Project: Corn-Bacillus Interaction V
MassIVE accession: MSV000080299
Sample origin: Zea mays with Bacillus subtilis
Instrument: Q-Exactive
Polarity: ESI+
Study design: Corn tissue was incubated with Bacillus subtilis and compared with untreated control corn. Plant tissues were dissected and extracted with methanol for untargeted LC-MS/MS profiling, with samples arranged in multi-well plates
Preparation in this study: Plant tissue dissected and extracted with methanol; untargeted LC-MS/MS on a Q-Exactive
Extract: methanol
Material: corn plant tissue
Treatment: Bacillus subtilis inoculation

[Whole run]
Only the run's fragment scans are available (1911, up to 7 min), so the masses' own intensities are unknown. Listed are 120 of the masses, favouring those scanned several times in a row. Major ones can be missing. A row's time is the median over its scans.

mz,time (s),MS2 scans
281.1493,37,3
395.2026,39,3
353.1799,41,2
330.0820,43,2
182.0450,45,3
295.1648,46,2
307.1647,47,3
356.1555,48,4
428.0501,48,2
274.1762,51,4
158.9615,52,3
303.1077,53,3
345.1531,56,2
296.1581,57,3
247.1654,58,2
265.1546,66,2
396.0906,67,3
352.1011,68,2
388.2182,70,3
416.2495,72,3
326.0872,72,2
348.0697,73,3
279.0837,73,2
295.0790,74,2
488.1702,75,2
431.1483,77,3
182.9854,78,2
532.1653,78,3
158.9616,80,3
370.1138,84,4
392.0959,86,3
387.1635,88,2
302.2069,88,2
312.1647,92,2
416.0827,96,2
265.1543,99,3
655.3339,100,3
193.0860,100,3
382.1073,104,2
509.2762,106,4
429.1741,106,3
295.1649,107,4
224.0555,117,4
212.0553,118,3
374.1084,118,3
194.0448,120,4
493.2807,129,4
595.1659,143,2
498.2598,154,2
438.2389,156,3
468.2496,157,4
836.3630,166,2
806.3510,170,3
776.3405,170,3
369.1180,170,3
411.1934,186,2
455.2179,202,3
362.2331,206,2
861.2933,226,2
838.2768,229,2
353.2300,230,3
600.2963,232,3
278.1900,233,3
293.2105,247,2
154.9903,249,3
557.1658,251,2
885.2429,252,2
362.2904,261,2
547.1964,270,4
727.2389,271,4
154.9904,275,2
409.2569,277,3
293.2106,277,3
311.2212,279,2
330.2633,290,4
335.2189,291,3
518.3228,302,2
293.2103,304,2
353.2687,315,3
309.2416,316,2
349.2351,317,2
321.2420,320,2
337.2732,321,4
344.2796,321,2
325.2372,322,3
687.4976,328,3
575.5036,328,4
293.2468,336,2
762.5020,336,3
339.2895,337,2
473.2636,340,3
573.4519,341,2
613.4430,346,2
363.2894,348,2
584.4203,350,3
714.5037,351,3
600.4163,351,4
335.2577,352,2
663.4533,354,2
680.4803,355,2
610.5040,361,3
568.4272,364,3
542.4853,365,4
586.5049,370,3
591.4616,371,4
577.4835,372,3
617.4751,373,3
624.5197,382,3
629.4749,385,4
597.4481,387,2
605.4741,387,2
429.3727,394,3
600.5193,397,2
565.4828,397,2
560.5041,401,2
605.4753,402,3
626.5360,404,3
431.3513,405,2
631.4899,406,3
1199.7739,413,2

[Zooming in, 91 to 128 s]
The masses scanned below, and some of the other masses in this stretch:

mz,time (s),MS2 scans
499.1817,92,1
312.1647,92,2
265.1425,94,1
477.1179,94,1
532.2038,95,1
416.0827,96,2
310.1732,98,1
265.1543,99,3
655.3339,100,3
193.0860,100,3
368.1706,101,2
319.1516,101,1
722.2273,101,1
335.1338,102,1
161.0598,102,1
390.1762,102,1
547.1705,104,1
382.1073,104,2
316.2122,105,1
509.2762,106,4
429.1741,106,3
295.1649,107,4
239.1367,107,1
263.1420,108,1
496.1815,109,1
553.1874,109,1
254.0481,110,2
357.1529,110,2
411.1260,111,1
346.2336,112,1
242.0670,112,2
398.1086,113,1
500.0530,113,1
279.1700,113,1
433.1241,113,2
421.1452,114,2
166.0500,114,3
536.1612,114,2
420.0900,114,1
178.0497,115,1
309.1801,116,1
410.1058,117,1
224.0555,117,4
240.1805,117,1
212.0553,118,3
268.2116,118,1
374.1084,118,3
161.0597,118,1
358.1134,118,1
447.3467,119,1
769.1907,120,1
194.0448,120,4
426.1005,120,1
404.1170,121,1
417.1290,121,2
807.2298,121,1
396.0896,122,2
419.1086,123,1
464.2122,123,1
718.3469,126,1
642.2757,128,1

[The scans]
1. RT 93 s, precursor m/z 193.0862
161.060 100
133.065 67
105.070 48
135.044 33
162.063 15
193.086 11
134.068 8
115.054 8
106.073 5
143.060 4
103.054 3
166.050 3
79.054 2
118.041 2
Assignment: The ion is C11H13O3+. Estimated probability 1.00.
Annotated peaks:
- 193.086 precursor
- 161.060 C10H9O2+ (loss of CH4O)
- 135.044 C8H7O2+ (loss of C3H6O)
- 133.065 C9H9O+ (loss of C2H4O2)
- 115.054 C9H7+ (loss of C2H6O3)
- 105.070 C8H9+ (loss of C3H4O3)

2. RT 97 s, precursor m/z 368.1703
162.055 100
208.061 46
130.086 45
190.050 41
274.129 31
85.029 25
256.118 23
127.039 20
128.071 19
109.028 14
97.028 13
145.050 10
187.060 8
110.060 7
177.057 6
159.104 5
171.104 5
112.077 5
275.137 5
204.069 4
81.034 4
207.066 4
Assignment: Tentative formulas, best first: C18H26NO7+ 0.62. If C18H26NO7+: assigned ions: 274.129 C12H20NO6+, 256.118 C12H18NO5+, 208.061 C10H10NO4+, 190.050 C10H8NO3+, 187.060 C8H11O5+, 162.055 C9H8NO2+, 145.050 C6H9O4+, 127.039 C6H7O3+, 109.028 C6H5O2+, 97.028 C5H5O2+, 85.029 C4H5O2+, 81.034 C5H5O+.

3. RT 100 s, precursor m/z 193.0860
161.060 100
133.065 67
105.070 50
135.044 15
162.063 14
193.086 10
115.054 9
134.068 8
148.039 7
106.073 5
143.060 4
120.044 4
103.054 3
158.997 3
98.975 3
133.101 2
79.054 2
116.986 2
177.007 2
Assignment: The ion is C11H13O3+. Estimated probability 1.00.
Annotated peaks:
- 193.086 precursor
- 161.060 C10H9O2+ (loss of CH4O)
- 135.044 C8H7O2+ (loss of C3H6O)
- 133.065 C9H9O+ (loss of C2H4O2)
- 115.054 C9H7+ (loss of C2H6O3)
- 105.070 C8H9+ (loss of C3H4O3)

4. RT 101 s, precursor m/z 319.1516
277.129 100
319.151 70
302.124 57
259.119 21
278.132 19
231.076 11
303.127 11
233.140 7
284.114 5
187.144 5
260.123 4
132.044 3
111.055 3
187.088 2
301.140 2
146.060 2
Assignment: Tentative composition C14H19N6O3+. Estimated probability 0.77.
Annotated peaks:
- 319.151 precursor
- 302.124 C14H16N5O3+ (loss of NH3)
- 284.114 C14H14N5O2+ (loss of H2O + NH3)
- 277.129 C13H17N4O3+ (loss of CH2N2)
- 259.119 C13H15N4O2+ (loss of CH4N2O)
- 233.140 C12H17N4O+ (loss of C2H2N2O2)
- 231.076 C12H11N2O3+ (loss of C2H8N4)

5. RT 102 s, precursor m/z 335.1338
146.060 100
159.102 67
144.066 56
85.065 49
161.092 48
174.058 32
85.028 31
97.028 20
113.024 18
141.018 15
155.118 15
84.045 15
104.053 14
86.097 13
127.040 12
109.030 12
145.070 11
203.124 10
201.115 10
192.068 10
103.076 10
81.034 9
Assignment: Neutral losses: C6H8O6 to 159.102. Small ions: 144.066 C6H10NO3+, 113.024 C5H5O3+, 109.030 C6H5O2+, 103.076 C5H11O2+, 86.097 C5H12N+, 85.028 C4H5O2+, 84.045 C4H6NO+, 81.034 C5H5O+.

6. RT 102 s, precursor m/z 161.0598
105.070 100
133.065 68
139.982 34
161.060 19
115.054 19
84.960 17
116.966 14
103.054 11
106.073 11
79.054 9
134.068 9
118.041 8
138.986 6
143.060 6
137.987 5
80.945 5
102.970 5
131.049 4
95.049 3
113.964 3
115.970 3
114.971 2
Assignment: The ion is C10H9O2+. Possibly formed in the source. Estimated probability 1.00.
Annotated peaks:
- 161.060 precursor
- 133.065 C9H9O+ (loss of CO)
- 131.049 C9H7O+ (loss of CH2O)
- 115.054 C9H7+ (loss of CH2O2)
- 105.070 C8H9+ (loss of C2O2)
- 103.054 C8H7+ (loss of C2H2O2)
- 79.054 C6H7+ (loss of C4H2O2)

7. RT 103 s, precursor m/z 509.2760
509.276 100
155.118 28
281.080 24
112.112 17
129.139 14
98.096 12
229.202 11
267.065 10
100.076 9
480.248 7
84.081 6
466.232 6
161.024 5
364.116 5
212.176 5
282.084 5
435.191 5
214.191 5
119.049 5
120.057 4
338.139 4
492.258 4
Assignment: C28H37N4O5+; most likely C28H36N4O5 as [M+H]+. No structure assigned. Estimated probability 0.98.
Annotated peaks:
- 509.276 precursor
- 480.248 C27H34N3O5+ (loss of CH3N)
- 466.232 C26H32N3O5+ (loss of C2H5N)
- 435.191 C25H27N2O5+ (loss of C3H10N2)
- 364.116 C21H18NO5+
- 338.139 C20H20NO4+
- 281.080 C17H13O4+
- 229.202 C11H25N4O+
- 214.191 C11H24N3O+
- 212.176 C11H22N3O+
- 161.024 C9H5O3+
- 155.118 C8H15N2O+
- 129.139 C7H17N2+
- 120.057 C8H8O+•
- 119.049 C8H7O+
- 112.112 C7H14N+
- 100.076 C5H10NO+
- 98.096 C6H12N+
- 84.081 C5H10N+

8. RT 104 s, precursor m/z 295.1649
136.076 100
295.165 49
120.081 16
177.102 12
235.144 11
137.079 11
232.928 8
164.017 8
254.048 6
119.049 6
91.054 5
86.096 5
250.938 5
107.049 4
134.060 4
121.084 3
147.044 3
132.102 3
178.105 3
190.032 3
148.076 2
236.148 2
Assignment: C15H22N2O4, [M+H]+: H-Tyr-Leu-OH or an isomer (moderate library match). CC(C)CC(NC(=O)C(N)Cc1ccc(O)cc1)C(=O)O The spectrum does not separate it from H-Tyr-Ile-OH (CCC(C)C(NC(=O)C(N)Cc1ccc(O)cc1)C(=O)O).
Annotated peaks:
- 295.165 precursor
- 177.102 C10H13N2O+
- 136.076 C8H10NO+
- 132.102 C6H14NO2+
- 120.081 C8H10N+
- 119.049 C8H7O+
- 91.054 C7H7+
- 86.096 C5H12N+

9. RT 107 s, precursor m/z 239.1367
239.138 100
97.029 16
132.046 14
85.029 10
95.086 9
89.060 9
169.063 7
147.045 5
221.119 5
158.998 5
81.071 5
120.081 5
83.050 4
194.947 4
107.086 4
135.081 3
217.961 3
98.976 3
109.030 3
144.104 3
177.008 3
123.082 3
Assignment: C10H20N2NaO3+; most likely C10H20N2O3 as [M+Na]+. No structure assigned. This ion alone may not settle the call. Estimated probability 0.91.
Annotated peaks:
- 239.138 precursor
- 135.081 C9H11O+
- 123.082 C8H11O+
- 120.081 C8H10N+
- 107.086 C8H11+
- 97.029 C5H5O2+
- 95.086 C7H11+
- 89.060 C4H9O2+
- 85.029 C4H5O2+
- 83.050 C5H7O+
- 81.071 C6H9+

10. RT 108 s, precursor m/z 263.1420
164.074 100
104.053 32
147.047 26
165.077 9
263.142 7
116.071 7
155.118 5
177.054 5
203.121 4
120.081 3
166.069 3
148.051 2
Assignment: C11H23N2O3S+; most likely C11H22N2O3S as [M+H]+. No structure assigned. Estimated probability 0.99.
Annotated peaks:
- 263.142 precursor
- 164.074 C6H14NO2S+ (loss of C5H9NO)
- 155.118 C8H15N2O+
- 147.047 C6H11O2S+
- 116.071 C5H10NO2+
- 104.053 C4H10NS+
Structure candidates for C11H22N2O3S [M+H]+, most likely first:
- 0.19 COC(=O)C(CCSC)NC(=O)C(N)C(C)C (in silico)
- 0.81 other

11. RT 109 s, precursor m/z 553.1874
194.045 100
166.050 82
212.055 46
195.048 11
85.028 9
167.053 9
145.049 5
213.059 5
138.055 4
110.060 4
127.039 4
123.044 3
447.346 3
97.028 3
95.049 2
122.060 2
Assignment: Tentatively DIBOA dihexose, COc1ccc2c(c1)OC(OC1OC(CO)C(O)C(OC3OC(CO)C(O)C(O)C3O)C1O)C(=O)N2O or a related isomer (C21H29NO15, [M+NH4]+). Estimated probability 0.53.
Annotated peaks:
- 212.055 C9H10NO5+
- 194.045 C9H8NO4+
- 166.050 C8H8NO3+
- 145.049 C6H9O4+
- 138.055 C7H8NO2+
- 85.028 C4H5O2+
Structure candidates for C21H29NO15 [M+NH4]+, most likely first:
- 0.26 DIBOA dihexose, COc1ccc2c(c1)OC(OC1OC(CO)C(O)C(OC3OC(CO)C(O)C(O)C3O)C1O)C(=O)N2O
- 0.13 COc1ccc2c(c1)OC(OC1OC(CO)C(O)C(O)C1O)C(=O)N2OC1OC(CO)C(O)C(O)C1O
- 0.05 COc1ccc2c(c1)OC(OC1OC(COC3OC(CO)C(O)C(O)C3O)C(O)C(O)C1O)C(=O)N2O (in silico)
- 0.03 COc1ccc2c(c1)OC(OC1OC(CO)C(OC3OC(CO)C(O)C(O)C3O)C(O)C1O)C(=O)N2O (in silico)
- 0.03 DIMBOA + O-Hex-Hex, COc1ccc2c(c1)OC(OC1OC(CO)C(O)C(O)C1OC1OC(CO)C(O)C(O)C1O)C(=O)N2O (in silico)
- 0.50 other

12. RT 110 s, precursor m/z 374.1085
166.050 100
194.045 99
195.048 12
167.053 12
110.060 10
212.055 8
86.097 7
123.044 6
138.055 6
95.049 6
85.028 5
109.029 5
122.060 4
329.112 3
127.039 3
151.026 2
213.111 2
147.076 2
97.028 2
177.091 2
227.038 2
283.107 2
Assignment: Formula C15H19NO10, ion [M+H]+. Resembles DIMBOA + O-Hex (COc1ccc2c(c1)OC(OC1OC(CO)C(O)C(O)C1O)C(=O)N2O) but not peak for peak; possibly an isomer.
Annotated peaks:
- 212.055 C9H10NO5+
- 194.045 C9H8NO4+
- 166.050 C8H8NO3+
- 138.055 C7H8NO2+
- 122.060 C7H8NO+
- 110.060 C6H8NO+
- 95.049 C6H7O+
- 85.028 C4H5O2+

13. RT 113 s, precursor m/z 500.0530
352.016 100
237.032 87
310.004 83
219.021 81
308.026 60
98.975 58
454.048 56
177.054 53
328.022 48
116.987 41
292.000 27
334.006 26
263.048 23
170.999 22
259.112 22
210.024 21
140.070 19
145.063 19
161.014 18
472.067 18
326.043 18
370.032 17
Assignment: Reads as calcium adduct ion (CaC18H22NO11S+). Estimated probability 0.54.

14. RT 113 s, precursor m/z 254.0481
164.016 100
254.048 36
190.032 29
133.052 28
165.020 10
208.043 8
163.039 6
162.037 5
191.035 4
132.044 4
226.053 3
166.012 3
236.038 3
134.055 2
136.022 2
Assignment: C11H12NO4S+; most likely C11H11NO4S as [M+H]+. No structure assigned. Estimated probability 0.97. Class: Indoles and derivatives.
Annotated peaks:
- 254.048 precursor
- 208.043 C10H10NO2S+ (loss of CH2O2)
- 190.032 C10H8NOS+ (loss of CH2O2 + H2O)
- 164.016 C8H6NOS+ (loss of C3H6O3)
- 163.039 C9H7O3+ (loss of C2H5NOS)
- 162.037 C9H8NS+ (loss of C2H4O4)
- 133.052 C8H7NO+•

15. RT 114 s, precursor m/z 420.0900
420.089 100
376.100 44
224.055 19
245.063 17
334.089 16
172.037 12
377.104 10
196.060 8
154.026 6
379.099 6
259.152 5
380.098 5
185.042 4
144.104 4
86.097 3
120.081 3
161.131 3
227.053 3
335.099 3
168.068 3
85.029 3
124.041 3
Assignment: C17H19NNaO10+; most likely C17H19NO10 as [M+Na]+. No structure assigned. Estimated probability 0.94.
Annotated peaks:
- 420.089 precursor
- 380.098 C17H18NO9+ (loss of HNaO)
- 376.100 C16H19NNaO8+ (loss of CO2)
- 334.089 C14H17NNaO7+ (loss of C3H2O3)
- 245.063 C8H14NaO7+
- 227.053 C8H12NaO6+
- 224.055 C10H10NO5+
- 196.060 C9H10NO4+
- 185.042 C6H10NaO5+
- 172.037 C8H7NNaO2+
- 154.026 C8H5NNaO+
- 120.081 C8H10N+
- 86.097 C5H12N+
- 85.029 C4H5O2+
Structure candidates for C17H19NO10 [M+Na]+, most likely first:
- 0.11 O=C(O)CC(=O)OCC1OC(OC2C(O)=Nc3ccccc32)C(O)C(O)C1O (in silico)
- 0.11 O=C(O)CC(=O)OCC1OC(Oc2cc3cc[nH]c3cc2O)C(O)C(O)C1O
- 0.78 other

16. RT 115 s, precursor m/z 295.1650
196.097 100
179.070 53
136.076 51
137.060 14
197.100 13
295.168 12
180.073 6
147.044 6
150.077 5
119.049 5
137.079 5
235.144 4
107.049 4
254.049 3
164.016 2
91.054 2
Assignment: C15H23N2O4+; most likely C15H22N2O4 as [M+H]+. No structure assigned. Estimated probability 0.96.
Annotated peaks:
- 295.168 precursor
- 235.144 C13H19N2O2+ (loss of C2H4O2)
- 196.097 C10H14NO3+ (loss of C5H9NO)
- 179.070 C10H11O3+
- 147.044 C9H7O2+
- 137.060 C8H9O2+
- 136.076 C8H10NO+
- 119.049 C8H7O+
Structure candidates for C15H22N2O4 [M+H]+, most likely first:
- 0.18 COC(=O)C(Cc1ccc(O)cc1)NC(=O)C(N)C(C)C
- 0.82 other

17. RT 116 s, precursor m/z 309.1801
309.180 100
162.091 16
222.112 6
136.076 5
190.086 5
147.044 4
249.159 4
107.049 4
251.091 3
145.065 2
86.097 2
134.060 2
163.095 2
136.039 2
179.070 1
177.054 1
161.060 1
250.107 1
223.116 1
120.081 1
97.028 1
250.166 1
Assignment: Tentative composition C16H25N2O4+. A better scan would help confirm this. Estimated probability 0.60.
Annotated peaks:
- 309.180 precursor
- 250.107 C13H16NO4+ (loss of C3H9N)
- 249.159 C14H21N2O2+ (loss of C2H4O2)
- 222.112 C12H16NO3+ (loss of C4H9NO)
- 190.086 C11H12NO2+
- 179.070 C10H11O3+
- 177.054 C10H9O3+
- 162.091 C10H12NO+
- 161.060 C10H9O2+
- 147.044 C9H7O2+
- 145.065 C10H9O+
- 136.076 C8H10NO+
- 136.039 C7H6NO2+
- 134.060 C8H8NO+
- 120.081 C8H10N+
- 107.049 C7H7O+
- 97.028 C5H5O2+
- 86.097 C5H12N+

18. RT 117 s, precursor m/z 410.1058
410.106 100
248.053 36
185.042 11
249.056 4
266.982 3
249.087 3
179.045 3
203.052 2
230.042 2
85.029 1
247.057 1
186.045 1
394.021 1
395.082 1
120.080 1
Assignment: The ion is C16H21NNaO10+. Possibly formed in the source. Estimated probability 0.98.
Annotated peaks:
- 410.106 precursor
- 248.053 C10H11NNaO5+
- 230.042 C10H9NNaO4+
- 203.052 C6H12NaO6+
- 185.042 C6H10NaO5+

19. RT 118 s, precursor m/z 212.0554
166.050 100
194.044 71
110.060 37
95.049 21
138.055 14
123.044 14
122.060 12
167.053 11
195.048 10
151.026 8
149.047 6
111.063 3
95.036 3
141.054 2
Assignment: The ion is C9H10NO5+. Estimated probability 1.00.
Annotated peaks:
- 194.044 C9H8NO4+ (loss of H2O)
- 166.050 C8H8NO3+ (loss of CH2O2)
- 138.055 C7H8NO2+ (loss of C2H2O3)
- 123.044 C7H7O2+ (loss of C2H3NO3)
- 122.060 C7H8NO+ (loss of C2H2O4)
- 110.060 C6H8NO+
- 95.049 C6H7O+

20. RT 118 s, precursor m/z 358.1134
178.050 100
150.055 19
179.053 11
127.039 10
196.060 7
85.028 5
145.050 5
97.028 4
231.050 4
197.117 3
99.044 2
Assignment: [M+H]+ of C15H19NO9; probably HMBOA + O-Hex, COc1ccc2c(c1)OC(OC1OC(CO)C(O)C(O)C1O)C(=O)N2 or a near isomer. Estimated probability 0.74.
Annotated peaks:
- 231.050 C9H11O7+
- 196.060 C9H10NO4+
- 178.050 C9H8NO3+
- 150.055 C8H8NO2+
- 145.050 C6H9O4+
- 127.039 C6H7O3+
- 97.028 C5H5O2+
- 85.028 C4H5O2+

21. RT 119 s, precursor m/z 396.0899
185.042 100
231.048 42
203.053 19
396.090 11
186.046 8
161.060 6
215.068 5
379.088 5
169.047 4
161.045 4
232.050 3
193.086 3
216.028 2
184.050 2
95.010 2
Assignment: Appears at about the same time as scan 12, and the two masses fit one molecule, C15H19NO10, as [M+H]+ there and [M+Na]+ here. [M+Na]+ of C15H19NO10; probably DIMBOA + O-Hex, COc1ccc2c(c1)OC(OC1OC(CO)C(O)C(O)C1O)C(=O)N2O or a near isomer. Estimated probability 0.85.
Annotated peaks:
- 396.090 precursor
- 231.048 C7H12NaO7+
- 215.068 C11H12NaO3+
- 203.053 C6H12NaO6+
- 185.042 C6H10NaO5+
- 169.047 C6H10NaO4+
- 161.060 C10H9O2+

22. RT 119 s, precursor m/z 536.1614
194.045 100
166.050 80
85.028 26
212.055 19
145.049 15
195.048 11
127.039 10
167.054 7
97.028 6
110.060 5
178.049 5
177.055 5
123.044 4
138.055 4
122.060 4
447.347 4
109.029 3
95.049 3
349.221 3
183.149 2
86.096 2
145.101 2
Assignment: Appears at about the same time as scan 11, and the two masses fit one molecule, C21H29NO15, as [M+NH4]+ there and [M+H]+ here. That would make the ion C21H30NO15+.
Annotated peaks:
- 212.055 C9H10NO5+
- 194.045 C9H8NO4+
- 178.049 C9H8NO3+
- 177.055 C10H9O3+
- 166.050 C8H8NO3+
- 145.049 C6H9O4+
- 127.039 C6H7O3+
- 123.044 C7H7O2+
- 110.060 C6H8NO+
- 97.028 C5H5O2+
- 85.028 C4H5O2+
Structure candidates for C21H29NO15 [M+H]+, most likely first:
- 0.14 DIBOA dihexose, COc1ccc2c(c1)OC(OC1OC(CO)C(O)C(OC3OC(CO)C(O)C(O)C3O)C1O)C(=O)N2O
- 0.04 COc1ccc2c(c1)OC(OC1OC(CO)C(OC3OC(CO)C(O)C(O)C3O)C(O)C1O)C(=O)N2O (in silico)
- 0.82 other

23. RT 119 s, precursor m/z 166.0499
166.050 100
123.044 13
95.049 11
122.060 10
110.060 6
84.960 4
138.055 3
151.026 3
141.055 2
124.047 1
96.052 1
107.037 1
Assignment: Tentative: Coixol (C8H7NO3, [M+H]+), COc1ccc2[nH]c(=O)oc2c1, or a close isomer.
Annotated peaks:
- 166.050 precursor
- 151.026 C7H5NO3+•
- 138.055 C7H8NO2+ (loss of CO)
- 123.044 C7H7O2+ (loss of HNCO)
- 122.060 C7H8NO+ (loss of CO2)
- 110.060 C6H8NO+ (loss of C2O2)
- 95.049 C6H7O+ (loss of C2HNO2)

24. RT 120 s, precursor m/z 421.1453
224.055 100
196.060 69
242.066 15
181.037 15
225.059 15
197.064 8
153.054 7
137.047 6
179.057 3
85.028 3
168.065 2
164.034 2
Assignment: [M+NH4]+ of C16H21NO11; probably COc1ccc2c(c1OC)OC(OC1OC(CO)C(O)C(O)C1O)C(=O)N2O or a near isomer. Estimated probability 0.72.
Annotated peaks:
- 242.066 C10H12NO6+
- 224.055 C10H10NO5+
- 196.060 C9H10NO4+
- 181.037 C8H7NO4+•
- 153.054 C8H9O3+

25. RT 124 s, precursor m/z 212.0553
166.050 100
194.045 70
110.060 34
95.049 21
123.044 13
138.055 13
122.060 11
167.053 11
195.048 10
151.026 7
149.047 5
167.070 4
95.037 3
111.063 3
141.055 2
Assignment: The ion is C9H10NO5+. Estimated probability 1.00.
Annotated peaks:
- 194.045 C9H8NO4+ (loss of H2O)
- 166.050 C8H8NO3+ (loss of CH2O2)
- 138.055 C7H8NO2+ (loss of C2H2O3)
- 123.044 C7H7O2+ (loss of C2H3NO3)
- 122.060 C7H8NO+ (loss of C2H2O4)
- 110.060 C6H8NO+
- 95.049 C6H7O+

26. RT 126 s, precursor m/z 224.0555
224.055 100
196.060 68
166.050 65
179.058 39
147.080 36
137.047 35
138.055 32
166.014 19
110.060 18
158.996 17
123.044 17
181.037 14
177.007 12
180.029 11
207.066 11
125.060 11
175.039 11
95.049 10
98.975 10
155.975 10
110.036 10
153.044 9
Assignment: Tentative composition C10H10NO5+. Estimated probability 0.78.
Annotated peaks:
- 224.055 precursor
- 196.060 C9H10NO4+ (loss of CO)
- 181.037 C8H7NO4+•
- 180.029 C8H6NO4+ (loss of C2H4O)
- 179.058 C9H9NO3+•
- 166.050 C8H8NO3+ (loss of C2H2O2)
- 166.014 C7H4NO4+ (loss of C3H6O)
- 138.055 C7H8NO2+ (loss of C3H2O3)
- 137.047 C7H7NO2+•
- 125.060 C7H9O2+ (loss of C3HNO3)
- 123.044 C7H7O2+
- 110.060 C6H8NO+
- 110.036 C6H6O2+•
- 95.049 C6H7O+

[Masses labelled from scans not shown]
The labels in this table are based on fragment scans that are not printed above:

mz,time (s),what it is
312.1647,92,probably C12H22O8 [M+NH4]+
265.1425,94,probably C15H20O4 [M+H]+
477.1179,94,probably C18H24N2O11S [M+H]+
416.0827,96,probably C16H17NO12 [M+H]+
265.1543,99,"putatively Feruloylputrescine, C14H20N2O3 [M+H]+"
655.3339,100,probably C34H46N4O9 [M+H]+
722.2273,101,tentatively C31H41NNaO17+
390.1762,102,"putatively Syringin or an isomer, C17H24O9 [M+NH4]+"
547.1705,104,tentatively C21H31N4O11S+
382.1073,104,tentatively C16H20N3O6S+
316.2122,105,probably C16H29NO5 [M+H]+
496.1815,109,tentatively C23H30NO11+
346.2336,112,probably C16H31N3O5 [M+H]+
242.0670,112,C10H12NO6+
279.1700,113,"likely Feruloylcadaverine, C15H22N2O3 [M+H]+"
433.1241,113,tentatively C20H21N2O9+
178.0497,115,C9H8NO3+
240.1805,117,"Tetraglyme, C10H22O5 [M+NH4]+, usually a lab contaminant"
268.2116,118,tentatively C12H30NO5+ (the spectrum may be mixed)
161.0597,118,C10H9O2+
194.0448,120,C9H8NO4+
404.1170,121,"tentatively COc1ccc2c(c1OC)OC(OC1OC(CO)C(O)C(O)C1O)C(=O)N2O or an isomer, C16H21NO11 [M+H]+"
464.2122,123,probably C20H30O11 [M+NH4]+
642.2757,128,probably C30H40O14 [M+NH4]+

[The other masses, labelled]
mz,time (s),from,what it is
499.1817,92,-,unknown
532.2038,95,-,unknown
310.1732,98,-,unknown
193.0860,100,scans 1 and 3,C11H13O3+
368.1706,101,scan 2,unknown
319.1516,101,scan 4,tentatively C14H19N6O3+
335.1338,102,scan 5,unknown
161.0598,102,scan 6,C10H9O2+
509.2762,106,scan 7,probably C28H36N4O5 [M+H]+
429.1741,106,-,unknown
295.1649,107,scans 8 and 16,"tentatively H-Tyr-Leu-OH or an isomer, C15H22N2O4 [M+H]+"
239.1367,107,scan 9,probably C10H20N2O3 [M+Na]+
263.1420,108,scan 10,probably C11H22N2O3S [M+H]+
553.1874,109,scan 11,"tentatively DIBOA dihexose or an isomer, C21H29NO15 [M+NH4]+"
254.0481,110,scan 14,probably C11H11NO4S [M+H]+
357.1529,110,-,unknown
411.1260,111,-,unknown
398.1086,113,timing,probably [M+H]+ of the molecule that gives 420.0900 (C17H19NO10)
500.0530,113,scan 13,probably a calcium adduct ion
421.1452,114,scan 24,"likely COc1ccc2c(c1OC)OC(OC1OC(CO)C(O)C(O)C1O)C(=O)N2O or an isomer, C16H21NO11 [M+NH4]+"
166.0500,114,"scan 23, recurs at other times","tentatively Coixol or an isomer, C8H7NO3 [M+H]+ (perhaps background, or a peak's tail)"
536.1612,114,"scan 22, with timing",probably [M+H]+ of the molecule that gives 553.1874 (tentatively DIBOA dihexose or an isomer)
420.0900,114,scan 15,probably C17H19NO10 [M+Na]+
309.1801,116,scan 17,tentatively C16H25N2O4+
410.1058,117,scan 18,C16H21NNaO10+
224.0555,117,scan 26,tentatively C10H10NO5+
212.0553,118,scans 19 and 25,C9H10NO5+
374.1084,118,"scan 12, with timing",probably [M+H]+ of the molecule that gives 396.0896 (likely DIMBOA + O-Hex or an isomer)
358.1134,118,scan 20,"likely HMBOA + O-Hex or an isomer, C15H19NO9 [M+H]+"
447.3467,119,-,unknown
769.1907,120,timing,probably [2M+Na]+ of the molecule that gives 396.0896 (likely DIMBOA + O-Hex or an isomer)
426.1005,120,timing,probably [M+Na]+ of the molecule that gives 404.1170 (C16H21NO11)
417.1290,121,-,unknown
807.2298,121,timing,probably [2M+H]+ of the molecule that gives 404.1170 (C16H21NO11)
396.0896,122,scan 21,"likely DIMBOA + O-Hex or an isomer, C15H19NO10 [M+Na]+"
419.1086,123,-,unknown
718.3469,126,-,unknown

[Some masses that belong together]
- At 109 s, 2 masses probably come from one molecule, tentatively DIBOA dihexose or an isomer (C21H29NO15): 553.1874 [M+NH4]+ and 536.1612 [M+H]+.
- At 114 s, 2 masses probably come from one molecule, C17H19NO10: 420.0900 [M+Na]+ and 398.1086 [M+H]+.
- At 121 s, 3 masses probably come from one molecule, tentatively COc1ccc2c(c1OC)OC(OC1OC(CO)C(O)C(O)C1O)C(=O)N2O or an isomer (C16H21NO11): 404.1170 [M+H]+, 426.1005 [M+Na]+ and 807.2298 [2M+H]+.
- At 122 s, 3 masses probably come from one molecule, likely DIMBOA + O-Hex or an isomer (C15H19NO10): 396.0896 [M+Na]+, 374.1084 [M+H]+ and 769.1907 [2M+Na]+.